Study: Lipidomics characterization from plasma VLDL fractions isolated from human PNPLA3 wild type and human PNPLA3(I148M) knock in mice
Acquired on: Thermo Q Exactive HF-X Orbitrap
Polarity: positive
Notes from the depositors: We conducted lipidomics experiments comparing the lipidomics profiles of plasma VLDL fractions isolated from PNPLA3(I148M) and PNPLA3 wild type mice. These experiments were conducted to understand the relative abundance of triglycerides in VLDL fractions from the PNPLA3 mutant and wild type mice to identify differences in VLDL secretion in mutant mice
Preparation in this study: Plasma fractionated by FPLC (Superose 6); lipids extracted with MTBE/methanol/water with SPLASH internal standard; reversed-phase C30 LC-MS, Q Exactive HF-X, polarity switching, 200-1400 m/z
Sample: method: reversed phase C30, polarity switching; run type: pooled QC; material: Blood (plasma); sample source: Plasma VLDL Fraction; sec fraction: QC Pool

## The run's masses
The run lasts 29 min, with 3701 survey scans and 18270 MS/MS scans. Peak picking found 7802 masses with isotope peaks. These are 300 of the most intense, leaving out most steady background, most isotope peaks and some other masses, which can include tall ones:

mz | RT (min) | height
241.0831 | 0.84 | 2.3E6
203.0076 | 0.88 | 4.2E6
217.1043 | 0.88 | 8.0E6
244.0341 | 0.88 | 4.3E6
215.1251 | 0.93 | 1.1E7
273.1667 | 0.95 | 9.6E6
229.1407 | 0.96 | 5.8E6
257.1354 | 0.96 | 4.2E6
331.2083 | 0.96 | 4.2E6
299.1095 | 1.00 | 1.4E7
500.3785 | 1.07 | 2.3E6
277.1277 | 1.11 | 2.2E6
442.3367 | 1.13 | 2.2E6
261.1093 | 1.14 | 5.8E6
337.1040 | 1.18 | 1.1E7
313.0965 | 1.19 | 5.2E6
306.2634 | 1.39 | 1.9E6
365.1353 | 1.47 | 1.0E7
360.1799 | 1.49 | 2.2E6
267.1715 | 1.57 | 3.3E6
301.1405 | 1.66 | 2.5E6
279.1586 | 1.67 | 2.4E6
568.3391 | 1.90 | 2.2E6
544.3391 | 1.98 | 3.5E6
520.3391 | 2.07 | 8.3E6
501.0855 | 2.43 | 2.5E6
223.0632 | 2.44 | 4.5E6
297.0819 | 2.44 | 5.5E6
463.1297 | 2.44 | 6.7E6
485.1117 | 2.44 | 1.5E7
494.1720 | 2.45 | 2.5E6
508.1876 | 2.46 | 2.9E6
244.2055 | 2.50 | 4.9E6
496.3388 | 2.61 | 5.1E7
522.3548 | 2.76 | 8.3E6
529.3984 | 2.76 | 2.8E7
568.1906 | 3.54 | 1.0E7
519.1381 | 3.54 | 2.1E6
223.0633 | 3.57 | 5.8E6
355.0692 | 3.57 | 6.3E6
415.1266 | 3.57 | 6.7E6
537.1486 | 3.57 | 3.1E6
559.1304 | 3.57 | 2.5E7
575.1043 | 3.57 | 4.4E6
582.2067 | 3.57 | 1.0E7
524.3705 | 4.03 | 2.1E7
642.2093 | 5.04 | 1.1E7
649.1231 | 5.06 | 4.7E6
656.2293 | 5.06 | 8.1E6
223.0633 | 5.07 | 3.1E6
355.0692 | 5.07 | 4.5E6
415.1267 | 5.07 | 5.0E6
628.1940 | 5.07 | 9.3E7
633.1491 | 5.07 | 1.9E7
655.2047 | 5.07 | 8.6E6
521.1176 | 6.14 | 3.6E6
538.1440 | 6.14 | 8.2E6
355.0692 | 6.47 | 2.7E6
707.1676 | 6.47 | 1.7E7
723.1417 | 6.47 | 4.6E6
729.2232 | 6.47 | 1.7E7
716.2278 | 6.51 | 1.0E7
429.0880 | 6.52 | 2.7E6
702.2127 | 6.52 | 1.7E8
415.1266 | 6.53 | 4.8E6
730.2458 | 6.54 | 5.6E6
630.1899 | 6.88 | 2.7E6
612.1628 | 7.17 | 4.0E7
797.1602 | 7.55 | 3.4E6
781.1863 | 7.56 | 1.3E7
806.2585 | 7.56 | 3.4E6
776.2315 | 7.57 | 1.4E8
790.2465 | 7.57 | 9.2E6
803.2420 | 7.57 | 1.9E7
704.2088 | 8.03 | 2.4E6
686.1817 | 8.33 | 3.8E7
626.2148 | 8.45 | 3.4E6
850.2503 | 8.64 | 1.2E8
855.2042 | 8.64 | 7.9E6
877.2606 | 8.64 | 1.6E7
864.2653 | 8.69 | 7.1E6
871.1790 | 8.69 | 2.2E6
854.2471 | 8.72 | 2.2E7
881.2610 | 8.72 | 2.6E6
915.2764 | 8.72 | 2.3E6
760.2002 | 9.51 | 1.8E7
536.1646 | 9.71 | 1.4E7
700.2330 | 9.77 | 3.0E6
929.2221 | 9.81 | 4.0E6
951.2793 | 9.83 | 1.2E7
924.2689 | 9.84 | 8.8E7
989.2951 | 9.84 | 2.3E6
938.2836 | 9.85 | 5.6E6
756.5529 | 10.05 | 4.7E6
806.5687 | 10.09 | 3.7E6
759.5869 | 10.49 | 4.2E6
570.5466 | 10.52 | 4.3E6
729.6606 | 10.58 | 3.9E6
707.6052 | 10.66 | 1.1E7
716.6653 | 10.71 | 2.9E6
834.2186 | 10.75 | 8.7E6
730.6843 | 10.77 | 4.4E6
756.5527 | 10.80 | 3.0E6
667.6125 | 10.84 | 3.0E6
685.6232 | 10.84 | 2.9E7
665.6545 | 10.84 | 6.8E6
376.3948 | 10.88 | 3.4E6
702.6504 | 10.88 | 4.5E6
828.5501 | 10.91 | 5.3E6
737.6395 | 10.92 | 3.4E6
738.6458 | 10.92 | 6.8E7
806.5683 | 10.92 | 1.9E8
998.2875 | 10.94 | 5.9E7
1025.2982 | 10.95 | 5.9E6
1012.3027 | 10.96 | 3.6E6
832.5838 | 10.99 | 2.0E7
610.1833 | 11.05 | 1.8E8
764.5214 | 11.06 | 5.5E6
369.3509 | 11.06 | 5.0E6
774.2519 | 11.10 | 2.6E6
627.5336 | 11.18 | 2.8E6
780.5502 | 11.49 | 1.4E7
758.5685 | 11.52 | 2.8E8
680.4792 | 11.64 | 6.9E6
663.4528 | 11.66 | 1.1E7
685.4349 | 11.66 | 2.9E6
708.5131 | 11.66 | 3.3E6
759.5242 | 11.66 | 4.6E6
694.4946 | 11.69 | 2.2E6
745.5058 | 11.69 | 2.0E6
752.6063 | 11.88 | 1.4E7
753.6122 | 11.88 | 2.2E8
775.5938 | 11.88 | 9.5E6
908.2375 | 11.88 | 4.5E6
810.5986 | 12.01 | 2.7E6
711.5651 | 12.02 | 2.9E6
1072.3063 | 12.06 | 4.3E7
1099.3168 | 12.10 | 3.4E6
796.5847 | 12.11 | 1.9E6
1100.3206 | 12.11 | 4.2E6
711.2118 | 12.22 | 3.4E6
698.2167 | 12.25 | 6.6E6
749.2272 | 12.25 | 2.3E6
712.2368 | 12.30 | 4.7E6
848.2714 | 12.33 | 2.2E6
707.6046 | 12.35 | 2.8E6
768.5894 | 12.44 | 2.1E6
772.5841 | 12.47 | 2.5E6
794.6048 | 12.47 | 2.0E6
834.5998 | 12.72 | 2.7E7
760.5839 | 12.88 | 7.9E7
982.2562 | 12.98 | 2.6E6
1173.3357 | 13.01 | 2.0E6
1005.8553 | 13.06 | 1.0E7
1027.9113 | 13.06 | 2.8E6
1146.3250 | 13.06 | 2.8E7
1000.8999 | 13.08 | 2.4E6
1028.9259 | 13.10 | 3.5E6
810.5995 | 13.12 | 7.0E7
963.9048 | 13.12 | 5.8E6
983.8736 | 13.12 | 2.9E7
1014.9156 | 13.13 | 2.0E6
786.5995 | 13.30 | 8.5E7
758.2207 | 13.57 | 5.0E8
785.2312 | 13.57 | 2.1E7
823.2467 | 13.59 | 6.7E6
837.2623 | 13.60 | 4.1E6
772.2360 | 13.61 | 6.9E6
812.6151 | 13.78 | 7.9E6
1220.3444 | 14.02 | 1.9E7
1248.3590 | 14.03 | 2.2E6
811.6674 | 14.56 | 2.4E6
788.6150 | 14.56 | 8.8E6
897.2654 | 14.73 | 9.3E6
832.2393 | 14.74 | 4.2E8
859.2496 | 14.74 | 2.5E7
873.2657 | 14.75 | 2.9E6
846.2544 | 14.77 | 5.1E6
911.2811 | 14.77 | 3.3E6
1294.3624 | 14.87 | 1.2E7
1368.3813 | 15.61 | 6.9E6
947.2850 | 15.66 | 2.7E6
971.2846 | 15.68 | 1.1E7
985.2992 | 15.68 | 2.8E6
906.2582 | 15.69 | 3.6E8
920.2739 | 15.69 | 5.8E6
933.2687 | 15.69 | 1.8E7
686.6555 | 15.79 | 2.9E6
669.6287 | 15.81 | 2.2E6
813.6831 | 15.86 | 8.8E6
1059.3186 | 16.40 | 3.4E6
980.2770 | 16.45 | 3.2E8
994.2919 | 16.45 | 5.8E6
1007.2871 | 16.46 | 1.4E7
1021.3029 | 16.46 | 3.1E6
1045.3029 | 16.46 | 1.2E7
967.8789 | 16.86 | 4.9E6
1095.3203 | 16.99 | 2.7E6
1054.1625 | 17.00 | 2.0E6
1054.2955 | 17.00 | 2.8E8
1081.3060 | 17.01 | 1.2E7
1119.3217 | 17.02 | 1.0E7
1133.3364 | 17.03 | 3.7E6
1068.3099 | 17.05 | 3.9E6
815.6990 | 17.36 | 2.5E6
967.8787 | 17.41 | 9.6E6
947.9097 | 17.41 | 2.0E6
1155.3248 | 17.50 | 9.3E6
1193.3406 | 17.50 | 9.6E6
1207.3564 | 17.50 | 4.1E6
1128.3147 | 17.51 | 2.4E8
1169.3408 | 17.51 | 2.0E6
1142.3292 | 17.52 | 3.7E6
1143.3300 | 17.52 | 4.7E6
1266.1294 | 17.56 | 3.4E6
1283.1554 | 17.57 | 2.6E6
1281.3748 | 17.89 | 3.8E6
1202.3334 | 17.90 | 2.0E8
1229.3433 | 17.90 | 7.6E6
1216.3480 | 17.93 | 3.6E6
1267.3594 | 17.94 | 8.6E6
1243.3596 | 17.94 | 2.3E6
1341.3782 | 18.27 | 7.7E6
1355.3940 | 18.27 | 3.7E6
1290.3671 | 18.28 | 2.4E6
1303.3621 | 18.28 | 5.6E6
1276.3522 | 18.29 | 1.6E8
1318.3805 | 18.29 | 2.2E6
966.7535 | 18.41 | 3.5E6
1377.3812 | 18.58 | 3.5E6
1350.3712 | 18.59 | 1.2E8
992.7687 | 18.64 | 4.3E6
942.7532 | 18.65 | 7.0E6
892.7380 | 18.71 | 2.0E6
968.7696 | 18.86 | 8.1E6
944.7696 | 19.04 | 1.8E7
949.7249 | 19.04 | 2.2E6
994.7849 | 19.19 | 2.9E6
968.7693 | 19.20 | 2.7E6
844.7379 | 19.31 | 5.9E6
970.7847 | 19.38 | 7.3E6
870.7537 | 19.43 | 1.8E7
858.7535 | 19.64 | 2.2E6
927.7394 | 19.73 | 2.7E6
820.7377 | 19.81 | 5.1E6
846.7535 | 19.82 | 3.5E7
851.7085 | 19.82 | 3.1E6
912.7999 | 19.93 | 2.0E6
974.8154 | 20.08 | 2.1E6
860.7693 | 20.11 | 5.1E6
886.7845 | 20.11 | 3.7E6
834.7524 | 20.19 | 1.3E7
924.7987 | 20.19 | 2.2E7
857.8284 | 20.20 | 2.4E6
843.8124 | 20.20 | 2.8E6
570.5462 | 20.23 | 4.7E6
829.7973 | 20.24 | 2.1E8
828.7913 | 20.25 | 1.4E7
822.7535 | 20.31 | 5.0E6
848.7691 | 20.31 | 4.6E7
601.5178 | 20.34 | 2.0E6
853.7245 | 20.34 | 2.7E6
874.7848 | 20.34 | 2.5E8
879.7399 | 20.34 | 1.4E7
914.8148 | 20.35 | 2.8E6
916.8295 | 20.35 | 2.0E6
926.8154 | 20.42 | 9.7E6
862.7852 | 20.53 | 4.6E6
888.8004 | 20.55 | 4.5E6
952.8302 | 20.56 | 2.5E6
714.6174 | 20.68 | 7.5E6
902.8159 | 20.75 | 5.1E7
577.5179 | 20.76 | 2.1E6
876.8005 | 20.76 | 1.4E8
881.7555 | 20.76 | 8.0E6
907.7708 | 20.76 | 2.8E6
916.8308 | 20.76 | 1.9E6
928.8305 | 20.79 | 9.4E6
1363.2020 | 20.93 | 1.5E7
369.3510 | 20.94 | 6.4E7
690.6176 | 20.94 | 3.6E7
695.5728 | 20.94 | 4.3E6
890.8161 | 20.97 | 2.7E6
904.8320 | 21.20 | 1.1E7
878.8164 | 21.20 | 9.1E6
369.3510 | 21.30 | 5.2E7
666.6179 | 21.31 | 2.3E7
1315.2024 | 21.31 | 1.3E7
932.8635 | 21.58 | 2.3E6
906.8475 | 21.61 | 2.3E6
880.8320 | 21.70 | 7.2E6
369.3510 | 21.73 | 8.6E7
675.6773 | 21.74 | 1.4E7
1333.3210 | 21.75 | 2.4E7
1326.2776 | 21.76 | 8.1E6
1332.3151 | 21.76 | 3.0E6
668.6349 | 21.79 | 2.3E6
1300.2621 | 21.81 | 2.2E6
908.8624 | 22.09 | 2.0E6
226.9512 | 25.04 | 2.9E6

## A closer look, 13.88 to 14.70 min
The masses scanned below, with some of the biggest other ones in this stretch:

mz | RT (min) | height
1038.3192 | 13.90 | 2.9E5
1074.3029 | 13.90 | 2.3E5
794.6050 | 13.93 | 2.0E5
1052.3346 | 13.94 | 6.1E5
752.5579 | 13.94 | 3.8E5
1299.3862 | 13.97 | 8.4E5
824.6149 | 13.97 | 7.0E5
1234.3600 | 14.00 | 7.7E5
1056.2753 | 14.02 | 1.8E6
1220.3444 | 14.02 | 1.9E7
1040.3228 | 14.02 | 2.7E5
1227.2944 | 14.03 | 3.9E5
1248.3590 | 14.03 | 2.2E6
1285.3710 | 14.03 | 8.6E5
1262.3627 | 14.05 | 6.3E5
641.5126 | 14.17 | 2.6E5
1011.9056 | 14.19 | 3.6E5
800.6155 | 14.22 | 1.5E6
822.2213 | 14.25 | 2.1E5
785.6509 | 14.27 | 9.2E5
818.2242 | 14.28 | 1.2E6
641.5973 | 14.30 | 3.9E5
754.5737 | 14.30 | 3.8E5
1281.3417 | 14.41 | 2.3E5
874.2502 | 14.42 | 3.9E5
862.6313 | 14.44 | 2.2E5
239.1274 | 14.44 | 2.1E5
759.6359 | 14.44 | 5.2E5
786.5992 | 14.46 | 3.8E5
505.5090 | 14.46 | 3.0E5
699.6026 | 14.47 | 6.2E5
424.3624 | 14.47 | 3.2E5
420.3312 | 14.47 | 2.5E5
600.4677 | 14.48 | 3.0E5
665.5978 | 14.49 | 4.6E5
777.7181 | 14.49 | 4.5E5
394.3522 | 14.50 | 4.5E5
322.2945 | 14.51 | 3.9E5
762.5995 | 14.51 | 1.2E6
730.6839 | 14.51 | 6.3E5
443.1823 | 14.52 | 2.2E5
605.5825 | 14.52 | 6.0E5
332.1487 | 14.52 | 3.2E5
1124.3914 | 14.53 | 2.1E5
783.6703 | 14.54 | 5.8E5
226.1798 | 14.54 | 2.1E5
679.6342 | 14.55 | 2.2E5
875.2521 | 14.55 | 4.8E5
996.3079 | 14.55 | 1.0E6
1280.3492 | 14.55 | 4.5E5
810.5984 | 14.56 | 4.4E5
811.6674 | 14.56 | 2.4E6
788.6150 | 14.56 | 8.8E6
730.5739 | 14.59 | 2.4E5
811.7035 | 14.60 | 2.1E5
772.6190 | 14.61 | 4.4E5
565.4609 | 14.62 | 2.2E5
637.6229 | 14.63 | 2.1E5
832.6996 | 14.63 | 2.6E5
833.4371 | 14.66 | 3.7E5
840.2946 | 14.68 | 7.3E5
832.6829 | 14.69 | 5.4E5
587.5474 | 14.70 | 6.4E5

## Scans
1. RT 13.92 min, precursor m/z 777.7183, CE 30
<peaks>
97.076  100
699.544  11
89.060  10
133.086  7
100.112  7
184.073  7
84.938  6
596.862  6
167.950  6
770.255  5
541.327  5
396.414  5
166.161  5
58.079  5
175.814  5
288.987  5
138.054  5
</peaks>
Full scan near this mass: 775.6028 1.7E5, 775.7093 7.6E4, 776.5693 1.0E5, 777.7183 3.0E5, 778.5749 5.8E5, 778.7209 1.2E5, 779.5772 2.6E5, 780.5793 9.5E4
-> Small ions: 133.086 C6H13O3+, 100.112 C6H14N+, 97.076 C5H9N2+, 89.060 C4H9O2+.

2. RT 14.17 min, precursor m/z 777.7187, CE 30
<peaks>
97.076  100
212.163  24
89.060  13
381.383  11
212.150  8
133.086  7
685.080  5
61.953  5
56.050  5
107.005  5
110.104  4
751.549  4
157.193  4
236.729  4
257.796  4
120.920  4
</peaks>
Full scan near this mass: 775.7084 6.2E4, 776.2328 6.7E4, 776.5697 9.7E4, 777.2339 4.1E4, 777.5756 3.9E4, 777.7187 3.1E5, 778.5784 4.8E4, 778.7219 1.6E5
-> Small ions: 133.086 C6H13O3+, 97.076 C5H9N2+, 89.060 C4H9O2+.

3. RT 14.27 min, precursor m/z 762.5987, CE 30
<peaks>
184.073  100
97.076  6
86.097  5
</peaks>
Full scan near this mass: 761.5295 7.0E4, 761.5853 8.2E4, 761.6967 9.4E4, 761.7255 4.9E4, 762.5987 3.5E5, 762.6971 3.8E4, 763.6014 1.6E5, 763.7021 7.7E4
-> [M+H]+ of PC 34:0, C42H84NO8P (rule-based lipid annotation).
Annotated peaks: 86.097: C5H12N+ | 184.073: C5H15NO4P+

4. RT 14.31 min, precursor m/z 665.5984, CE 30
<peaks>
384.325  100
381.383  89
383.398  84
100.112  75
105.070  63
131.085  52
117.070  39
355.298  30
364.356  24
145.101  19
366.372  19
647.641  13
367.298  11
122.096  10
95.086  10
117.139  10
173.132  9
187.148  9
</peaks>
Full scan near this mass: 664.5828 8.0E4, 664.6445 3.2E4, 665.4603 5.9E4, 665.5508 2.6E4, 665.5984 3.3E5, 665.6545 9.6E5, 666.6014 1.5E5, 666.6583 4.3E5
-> Small ions: 145.101 C11H13+, 131.085 C10H11+, 122.096 C8H12N+, 117.139 C6H17N2+, 117.070 C9H9+, 105.070 C8H9+, 100.112 C6H14N+, 95.086 C7H11+. The spectrum may be mixed.

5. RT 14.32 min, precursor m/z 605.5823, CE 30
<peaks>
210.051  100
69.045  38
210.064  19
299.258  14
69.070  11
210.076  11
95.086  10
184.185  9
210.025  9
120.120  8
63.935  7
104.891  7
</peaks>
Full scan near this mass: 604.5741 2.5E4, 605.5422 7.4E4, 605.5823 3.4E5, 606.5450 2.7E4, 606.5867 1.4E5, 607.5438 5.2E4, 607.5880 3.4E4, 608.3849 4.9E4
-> Small ions: 95.086 C7H11+, 69.070 C5H9+, 69.045 C3H5N2+.

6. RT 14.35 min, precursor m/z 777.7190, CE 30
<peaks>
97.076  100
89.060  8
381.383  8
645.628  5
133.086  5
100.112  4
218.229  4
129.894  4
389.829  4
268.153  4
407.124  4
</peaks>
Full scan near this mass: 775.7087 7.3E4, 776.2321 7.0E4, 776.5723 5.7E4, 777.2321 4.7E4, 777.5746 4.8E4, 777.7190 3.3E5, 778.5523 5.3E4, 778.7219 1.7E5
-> Small ions: 97.076 C5H9N2+, 89.060 C4H9O2+.

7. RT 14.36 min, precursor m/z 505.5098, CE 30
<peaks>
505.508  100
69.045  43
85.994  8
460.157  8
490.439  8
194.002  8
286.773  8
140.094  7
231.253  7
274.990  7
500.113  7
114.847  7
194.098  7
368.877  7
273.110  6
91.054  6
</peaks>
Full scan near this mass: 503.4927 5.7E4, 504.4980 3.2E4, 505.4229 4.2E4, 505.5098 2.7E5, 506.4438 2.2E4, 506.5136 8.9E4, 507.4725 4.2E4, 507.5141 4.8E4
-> Small ions: 91.054 C7H7+, 69.045 C3H5N2+.

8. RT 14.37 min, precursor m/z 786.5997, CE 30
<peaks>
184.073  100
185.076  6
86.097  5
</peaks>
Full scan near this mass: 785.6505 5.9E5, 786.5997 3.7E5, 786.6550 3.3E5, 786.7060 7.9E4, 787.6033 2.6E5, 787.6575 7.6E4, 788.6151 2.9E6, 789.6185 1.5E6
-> Ion formula C44H85NO8P+; adduct and structure open. Class: Glycerophospholipids.
Annotated peaks: 86.097: C5H12N+ | 184.073: C5H15NO4P+

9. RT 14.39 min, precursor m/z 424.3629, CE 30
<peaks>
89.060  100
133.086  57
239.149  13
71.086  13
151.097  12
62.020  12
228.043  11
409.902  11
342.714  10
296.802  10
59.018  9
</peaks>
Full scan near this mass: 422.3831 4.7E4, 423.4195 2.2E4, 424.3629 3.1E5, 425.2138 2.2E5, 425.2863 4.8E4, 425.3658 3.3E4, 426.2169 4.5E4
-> Likely Laureth-5, CCCCCCCCCCCCOCCOCCOCCOCCOCCO or a close isomer (C22H46O6, [M+NH4]+). Class: Organooxygen compounds.
Annotated peaks: 71.086: C5H11+ | 151.097: C6H15O4+ | 239.149: C10H23O6+
Candidates for C22H46O6 [M+NH4]+, with the chance of each: Laureth-5, CCCCCCCCCCCCOCCOCCOCCOCCOCCO 33% | CCCCCCCCCCC(C)OCCOCCOCCOCCOCCO 6% | none of these 61%

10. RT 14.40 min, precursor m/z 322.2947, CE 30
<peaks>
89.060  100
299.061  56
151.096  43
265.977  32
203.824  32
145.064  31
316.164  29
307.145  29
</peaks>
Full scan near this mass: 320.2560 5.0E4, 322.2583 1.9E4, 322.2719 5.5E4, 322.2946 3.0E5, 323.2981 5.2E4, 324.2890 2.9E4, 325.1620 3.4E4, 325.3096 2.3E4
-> Ion formula probably C17H40NO4+. The call may need more than this one scan. Some main peaks are unassigned, so the spectrum may be mixed.

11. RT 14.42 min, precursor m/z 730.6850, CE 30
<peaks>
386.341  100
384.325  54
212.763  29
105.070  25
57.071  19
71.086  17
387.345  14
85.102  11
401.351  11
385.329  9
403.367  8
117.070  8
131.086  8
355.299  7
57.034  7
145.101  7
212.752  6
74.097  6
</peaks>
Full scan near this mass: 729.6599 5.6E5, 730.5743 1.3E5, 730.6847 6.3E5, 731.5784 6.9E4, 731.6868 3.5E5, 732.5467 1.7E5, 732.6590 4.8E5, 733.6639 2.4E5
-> Small ions: 145.101 C11H13+, 131.086 C10H11+, 117.070 C9H9+, 105.070 C8H9+, 85.102 C6H13+, 74.097 C4H12N+, 71.086 C5H11+.

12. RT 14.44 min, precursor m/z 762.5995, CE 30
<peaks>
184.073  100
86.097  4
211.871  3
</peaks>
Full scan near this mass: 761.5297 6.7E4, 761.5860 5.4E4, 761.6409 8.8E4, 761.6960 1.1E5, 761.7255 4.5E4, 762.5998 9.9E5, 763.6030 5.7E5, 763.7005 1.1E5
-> Lipid: PC 34:0 (C42H84NO8P, [M+H]+).
Annotated peaks: 86.097: C5H12N+ | 184.073: C5H15NO4P+

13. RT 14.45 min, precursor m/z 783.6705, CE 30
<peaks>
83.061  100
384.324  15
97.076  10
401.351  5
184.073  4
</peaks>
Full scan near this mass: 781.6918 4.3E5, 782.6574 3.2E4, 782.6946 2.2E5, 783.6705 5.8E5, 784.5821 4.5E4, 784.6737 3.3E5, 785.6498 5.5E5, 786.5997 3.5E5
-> Small ions: 97.076 C5H9N2+, 83.061 C4H7N2+.

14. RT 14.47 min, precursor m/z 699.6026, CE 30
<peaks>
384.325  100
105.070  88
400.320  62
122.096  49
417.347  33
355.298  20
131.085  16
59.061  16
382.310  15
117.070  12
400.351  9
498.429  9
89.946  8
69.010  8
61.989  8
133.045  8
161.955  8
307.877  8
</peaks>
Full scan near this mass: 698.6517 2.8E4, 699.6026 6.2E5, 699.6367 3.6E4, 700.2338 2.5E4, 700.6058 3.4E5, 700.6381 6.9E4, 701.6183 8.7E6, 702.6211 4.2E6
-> Ion formula probably C44H79N2O4+.
Annotated peaks: 59.061: C2H7N2+ | 105.070: C8H9+ | 117.070: C9H9+ | 122.096: C8H12N+ | 131.085: C10H11+ | 382.310: C26H40NO+ | 417.347: C26H45N2O2+
Candidates for C44H78N2O4 [M+H]+, with the chance of each: CCCCCCC(O)CC=CCCCCCCCC(=O)NCc1cccc(CNC(=O)CCCCCCCCCCC(O)CCCCCC)c1 (in silico) 15% | none of these 85%

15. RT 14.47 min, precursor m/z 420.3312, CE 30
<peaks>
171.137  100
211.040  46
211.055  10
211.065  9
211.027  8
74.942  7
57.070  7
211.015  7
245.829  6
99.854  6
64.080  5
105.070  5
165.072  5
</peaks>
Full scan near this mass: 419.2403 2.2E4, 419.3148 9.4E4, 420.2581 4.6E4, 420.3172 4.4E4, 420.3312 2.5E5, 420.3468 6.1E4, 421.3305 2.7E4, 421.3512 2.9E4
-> Likely Triethylene glycol bis(2-ethylhexanoate), CCCCC(CC)C(=O)OCCOCCOCCOC(=O)C(CC)CCCC or a close isomer (C22H42O6, [M+NH4]+).
Annotated peaks: 57.070: C4H9+ | 105.070: C8H9+ | 171.137: C10H19O2+
Candidates for C22H42O6 [M+NH4]+, with the chance of each: Triethylene glycol bis(2-ethylhexanoate), CCCCC(CC)C(=O)OCCOCCOCCOC(=O)C(CC)CCCC 25% | 2-[2-(2-octanoyloxyethoxy)ethoxy]ethyl octanoate, CCCCCCCC(=O)OCCOCCOCCOC(=O)CCCCCCC 3% | CCCC(CCC)C(=O)OCCOCCOCCOC(=O)C(CCC)CCC (in silico) 3% | none of these 69%

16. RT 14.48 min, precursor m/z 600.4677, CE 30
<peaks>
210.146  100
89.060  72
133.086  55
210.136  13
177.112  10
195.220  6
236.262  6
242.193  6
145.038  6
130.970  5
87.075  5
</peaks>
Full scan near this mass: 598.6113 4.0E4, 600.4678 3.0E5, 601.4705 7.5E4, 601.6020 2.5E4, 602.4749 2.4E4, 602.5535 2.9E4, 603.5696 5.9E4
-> Ion formula C30H66NO10+; adduct and structure open. Class: Organooxygen compounds.
Annotated peaks: 89.060: C4H9O2+ | 133.086: C6H13O3+ | 177.112: C8H17O4+

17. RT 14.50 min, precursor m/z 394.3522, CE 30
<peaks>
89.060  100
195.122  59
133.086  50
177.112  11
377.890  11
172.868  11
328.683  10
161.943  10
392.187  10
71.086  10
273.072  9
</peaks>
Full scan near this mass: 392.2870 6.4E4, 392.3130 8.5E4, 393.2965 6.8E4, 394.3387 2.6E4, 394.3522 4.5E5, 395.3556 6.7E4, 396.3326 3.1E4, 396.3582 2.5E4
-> Likely formula C21H44O5 ([M+NH4]+, ion C21H48NO5+). Class: Organooxygen compounds.
Annotated peaks: 71.086: C5H11+ | 195.122: C8H19O5+
Candidates for C21H44O5 [M+NH4]+, with the chance of each: 2-[2-[2-(2-tridecoxyethoxy)ethoxy]ethoxy]ethanol, CCCCCCCCCCCCCOCCOCCOCCOCCO 9% | 2-[2-[2-(2-tridecan-7-yloxyethoxy)ethoxy]ethoxy]ethanol, CCCCCCC(CCCCCC)OCCOCCOCCOCCO 6% | CCCCCCCCCCCC(C)OCCOCCOCCOCCO (in silico) 4% | none of these 81%

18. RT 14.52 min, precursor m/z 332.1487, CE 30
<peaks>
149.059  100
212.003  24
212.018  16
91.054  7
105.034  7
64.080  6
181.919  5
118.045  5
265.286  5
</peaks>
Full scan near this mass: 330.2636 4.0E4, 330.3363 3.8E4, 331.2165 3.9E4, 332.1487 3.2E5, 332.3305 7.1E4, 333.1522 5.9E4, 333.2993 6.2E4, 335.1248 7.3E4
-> Ion formula C18H22NO5+; adduct and structure open.
Annotated peaks: 91.054: C7H7+ | 105.034: C7H5O+ | 149.059: C9H9O2+

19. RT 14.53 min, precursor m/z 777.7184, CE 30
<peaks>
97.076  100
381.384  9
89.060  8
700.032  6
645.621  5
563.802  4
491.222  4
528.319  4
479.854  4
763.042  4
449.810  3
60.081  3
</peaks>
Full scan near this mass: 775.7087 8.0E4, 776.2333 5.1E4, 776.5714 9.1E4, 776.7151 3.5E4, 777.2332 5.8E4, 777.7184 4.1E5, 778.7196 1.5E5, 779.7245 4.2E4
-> Small ions: 97.076 C5H9N2+, 89.060 C4H9O2+.

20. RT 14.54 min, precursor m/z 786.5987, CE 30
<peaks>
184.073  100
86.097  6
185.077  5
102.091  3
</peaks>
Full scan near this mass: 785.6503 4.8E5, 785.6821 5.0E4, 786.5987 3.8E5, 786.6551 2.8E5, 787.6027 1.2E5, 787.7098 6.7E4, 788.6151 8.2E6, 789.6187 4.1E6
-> Fragments are those of a phosphatidylcholine. Mass fits PC 36:2, C44H84NO8P, as [M+H]+. Only the total of carbons and double bonds is known.
Annotated peaks: 86.097: C5H12N+ | 184.073: C5H15NO4P+

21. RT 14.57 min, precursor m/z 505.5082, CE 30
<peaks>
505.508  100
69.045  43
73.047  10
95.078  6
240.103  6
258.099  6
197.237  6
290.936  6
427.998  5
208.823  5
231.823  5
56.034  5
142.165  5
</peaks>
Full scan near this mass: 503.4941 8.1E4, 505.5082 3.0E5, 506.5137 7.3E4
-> Small ions: 69.045 C3H5N2+. Candidate ion formulas, none certain: C33H65N2O+, score 0.14.

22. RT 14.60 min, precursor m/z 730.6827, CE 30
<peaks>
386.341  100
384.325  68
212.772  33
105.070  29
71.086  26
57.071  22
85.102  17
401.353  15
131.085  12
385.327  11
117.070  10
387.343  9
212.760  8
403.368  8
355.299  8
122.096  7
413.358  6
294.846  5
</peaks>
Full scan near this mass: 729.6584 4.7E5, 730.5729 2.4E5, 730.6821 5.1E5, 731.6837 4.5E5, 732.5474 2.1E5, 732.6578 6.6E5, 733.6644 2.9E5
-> Small ions: 131.085 C10H11+, 122.096 C8H12N+, 117.070 C9H9+, 105.070 C8H9+, 85.102 C6H13+, 71.086 C5H11+.

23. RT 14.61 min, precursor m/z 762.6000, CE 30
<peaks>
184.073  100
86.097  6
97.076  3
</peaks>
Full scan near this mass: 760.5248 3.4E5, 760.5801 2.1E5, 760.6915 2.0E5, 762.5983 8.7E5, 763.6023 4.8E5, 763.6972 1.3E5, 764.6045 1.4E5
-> [M+H]+ of PC 34:0, C42H84NO8P (rule-based lipid annotation). Only the total of carbons and double bonds is known.
Annotated peaks: 86.097: C5H12N+ | 184.073: C5H15NO4P+

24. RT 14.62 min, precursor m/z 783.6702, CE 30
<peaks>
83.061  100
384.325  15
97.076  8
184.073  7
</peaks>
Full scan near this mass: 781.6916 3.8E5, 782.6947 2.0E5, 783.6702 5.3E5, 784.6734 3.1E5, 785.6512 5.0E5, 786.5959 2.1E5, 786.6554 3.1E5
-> Small ions: 97.076 C5H9N2+, 83.061 C4H7N2+.

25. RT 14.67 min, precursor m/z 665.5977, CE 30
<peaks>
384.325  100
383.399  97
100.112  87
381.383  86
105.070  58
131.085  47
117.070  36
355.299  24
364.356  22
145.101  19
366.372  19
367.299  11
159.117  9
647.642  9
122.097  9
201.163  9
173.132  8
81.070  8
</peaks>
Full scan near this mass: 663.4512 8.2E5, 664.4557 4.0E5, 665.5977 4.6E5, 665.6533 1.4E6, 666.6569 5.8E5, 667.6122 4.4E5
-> Small ions: 173.132 C13H17+, 159.117 C12H15+, 145.101 C11H13+, 131.085 C10H11+, 122.097 C8H12N+, 117.070 C9H9+, 105.070 C8H9+, 100.112 C6H14N+, 81.070 C6H9+. The spectrum may be mixed.

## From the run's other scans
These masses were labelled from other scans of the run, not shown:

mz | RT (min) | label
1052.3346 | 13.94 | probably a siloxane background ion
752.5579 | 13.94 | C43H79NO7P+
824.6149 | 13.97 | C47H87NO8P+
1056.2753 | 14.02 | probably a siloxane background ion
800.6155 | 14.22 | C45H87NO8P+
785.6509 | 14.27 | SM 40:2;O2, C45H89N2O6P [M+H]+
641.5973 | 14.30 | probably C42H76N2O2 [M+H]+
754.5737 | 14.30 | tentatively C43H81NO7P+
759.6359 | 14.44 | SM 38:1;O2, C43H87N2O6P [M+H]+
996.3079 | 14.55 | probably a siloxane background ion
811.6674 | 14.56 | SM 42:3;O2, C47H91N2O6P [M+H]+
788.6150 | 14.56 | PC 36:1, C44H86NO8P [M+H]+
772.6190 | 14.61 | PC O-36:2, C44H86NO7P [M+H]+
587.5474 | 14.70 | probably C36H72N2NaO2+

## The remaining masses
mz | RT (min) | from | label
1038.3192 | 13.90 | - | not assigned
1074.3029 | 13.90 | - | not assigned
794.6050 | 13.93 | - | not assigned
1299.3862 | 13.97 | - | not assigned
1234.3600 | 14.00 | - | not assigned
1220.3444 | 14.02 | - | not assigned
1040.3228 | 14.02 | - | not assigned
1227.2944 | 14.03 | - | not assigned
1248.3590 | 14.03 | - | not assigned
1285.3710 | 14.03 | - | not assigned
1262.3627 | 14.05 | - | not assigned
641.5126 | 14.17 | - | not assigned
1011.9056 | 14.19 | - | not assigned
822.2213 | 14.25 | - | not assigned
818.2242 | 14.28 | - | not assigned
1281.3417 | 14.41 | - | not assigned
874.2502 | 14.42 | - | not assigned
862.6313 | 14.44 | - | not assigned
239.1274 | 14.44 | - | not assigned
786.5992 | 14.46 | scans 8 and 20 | PC 36:2, C44H84NO8P [M+H]+
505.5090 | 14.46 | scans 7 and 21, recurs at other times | not assigned (perhaps background, or a peak's tail)
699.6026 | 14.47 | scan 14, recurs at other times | tentatively C44H79N2O4+ (perhaps background, or a peak's tail)
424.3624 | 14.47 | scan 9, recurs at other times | likely Laureth-5 or an isomer, C22H46O6 [M+NH4]+, usually a lab contaminant (perhaps background, or a peak's tail)
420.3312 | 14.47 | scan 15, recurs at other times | likely Triethylene glycol bis(2-ethylhexanoate) or an isomer, C22H42O6 [M+NH4]+, usually a lab contaminant (perhaps background, or a peak's tail)
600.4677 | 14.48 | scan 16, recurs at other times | C30H66NO10+ (perhaps background, or a peak's tail)
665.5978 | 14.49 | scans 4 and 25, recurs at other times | not assigned (perhaps background, or a peak's tail)
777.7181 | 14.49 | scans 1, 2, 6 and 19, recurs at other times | not assigned (perhaps background, or a peak's tail)
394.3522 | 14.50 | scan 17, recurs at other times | probably C21H44O5 [M+NH4]+ (perhaps background, or a peak's tail)
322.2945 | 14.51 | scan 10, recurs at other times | tentatively C17H40NO4+ (the spectrum may be mixed) (perhaps background, or a peak's tail)
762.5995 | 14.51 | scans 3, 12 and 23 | PC 34:0, C42H84NO8P [M+H]+
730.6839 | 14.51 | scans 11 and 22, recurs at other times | not assigned (perhaps background, or a peak's tail)
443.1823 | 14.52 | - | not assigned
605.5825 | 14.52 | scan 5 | not assigned
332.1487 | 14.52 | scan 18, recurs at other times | C18H22NO5+ (perhaps background, or a peak's tail)
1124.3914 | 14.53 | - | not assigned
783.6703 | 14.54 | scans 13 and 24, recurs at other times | not assigned (perhaps background, or a peak's tail)
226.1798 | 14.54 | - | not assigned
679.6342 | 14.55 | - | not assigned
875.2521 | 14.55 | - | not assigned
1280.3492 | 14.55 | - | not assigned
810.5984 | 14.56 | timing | probably [M+Na]+ of the molecule that gives 788.6150 (PC 36:1)
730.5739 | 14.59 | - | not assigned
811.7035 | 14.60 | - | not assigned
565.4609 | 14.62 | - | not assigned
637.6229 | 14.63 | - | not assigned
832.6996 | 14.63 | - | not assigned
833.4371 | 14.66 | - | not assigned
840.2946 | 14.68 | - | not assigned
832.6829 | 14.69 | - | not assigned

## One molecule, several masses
- At 14.56 min, 2 masses probably come from one molecule, PC 36:1 (C44H86NO8P): 788.6150 [M+H]+ and 810.5984 [M+Na]+.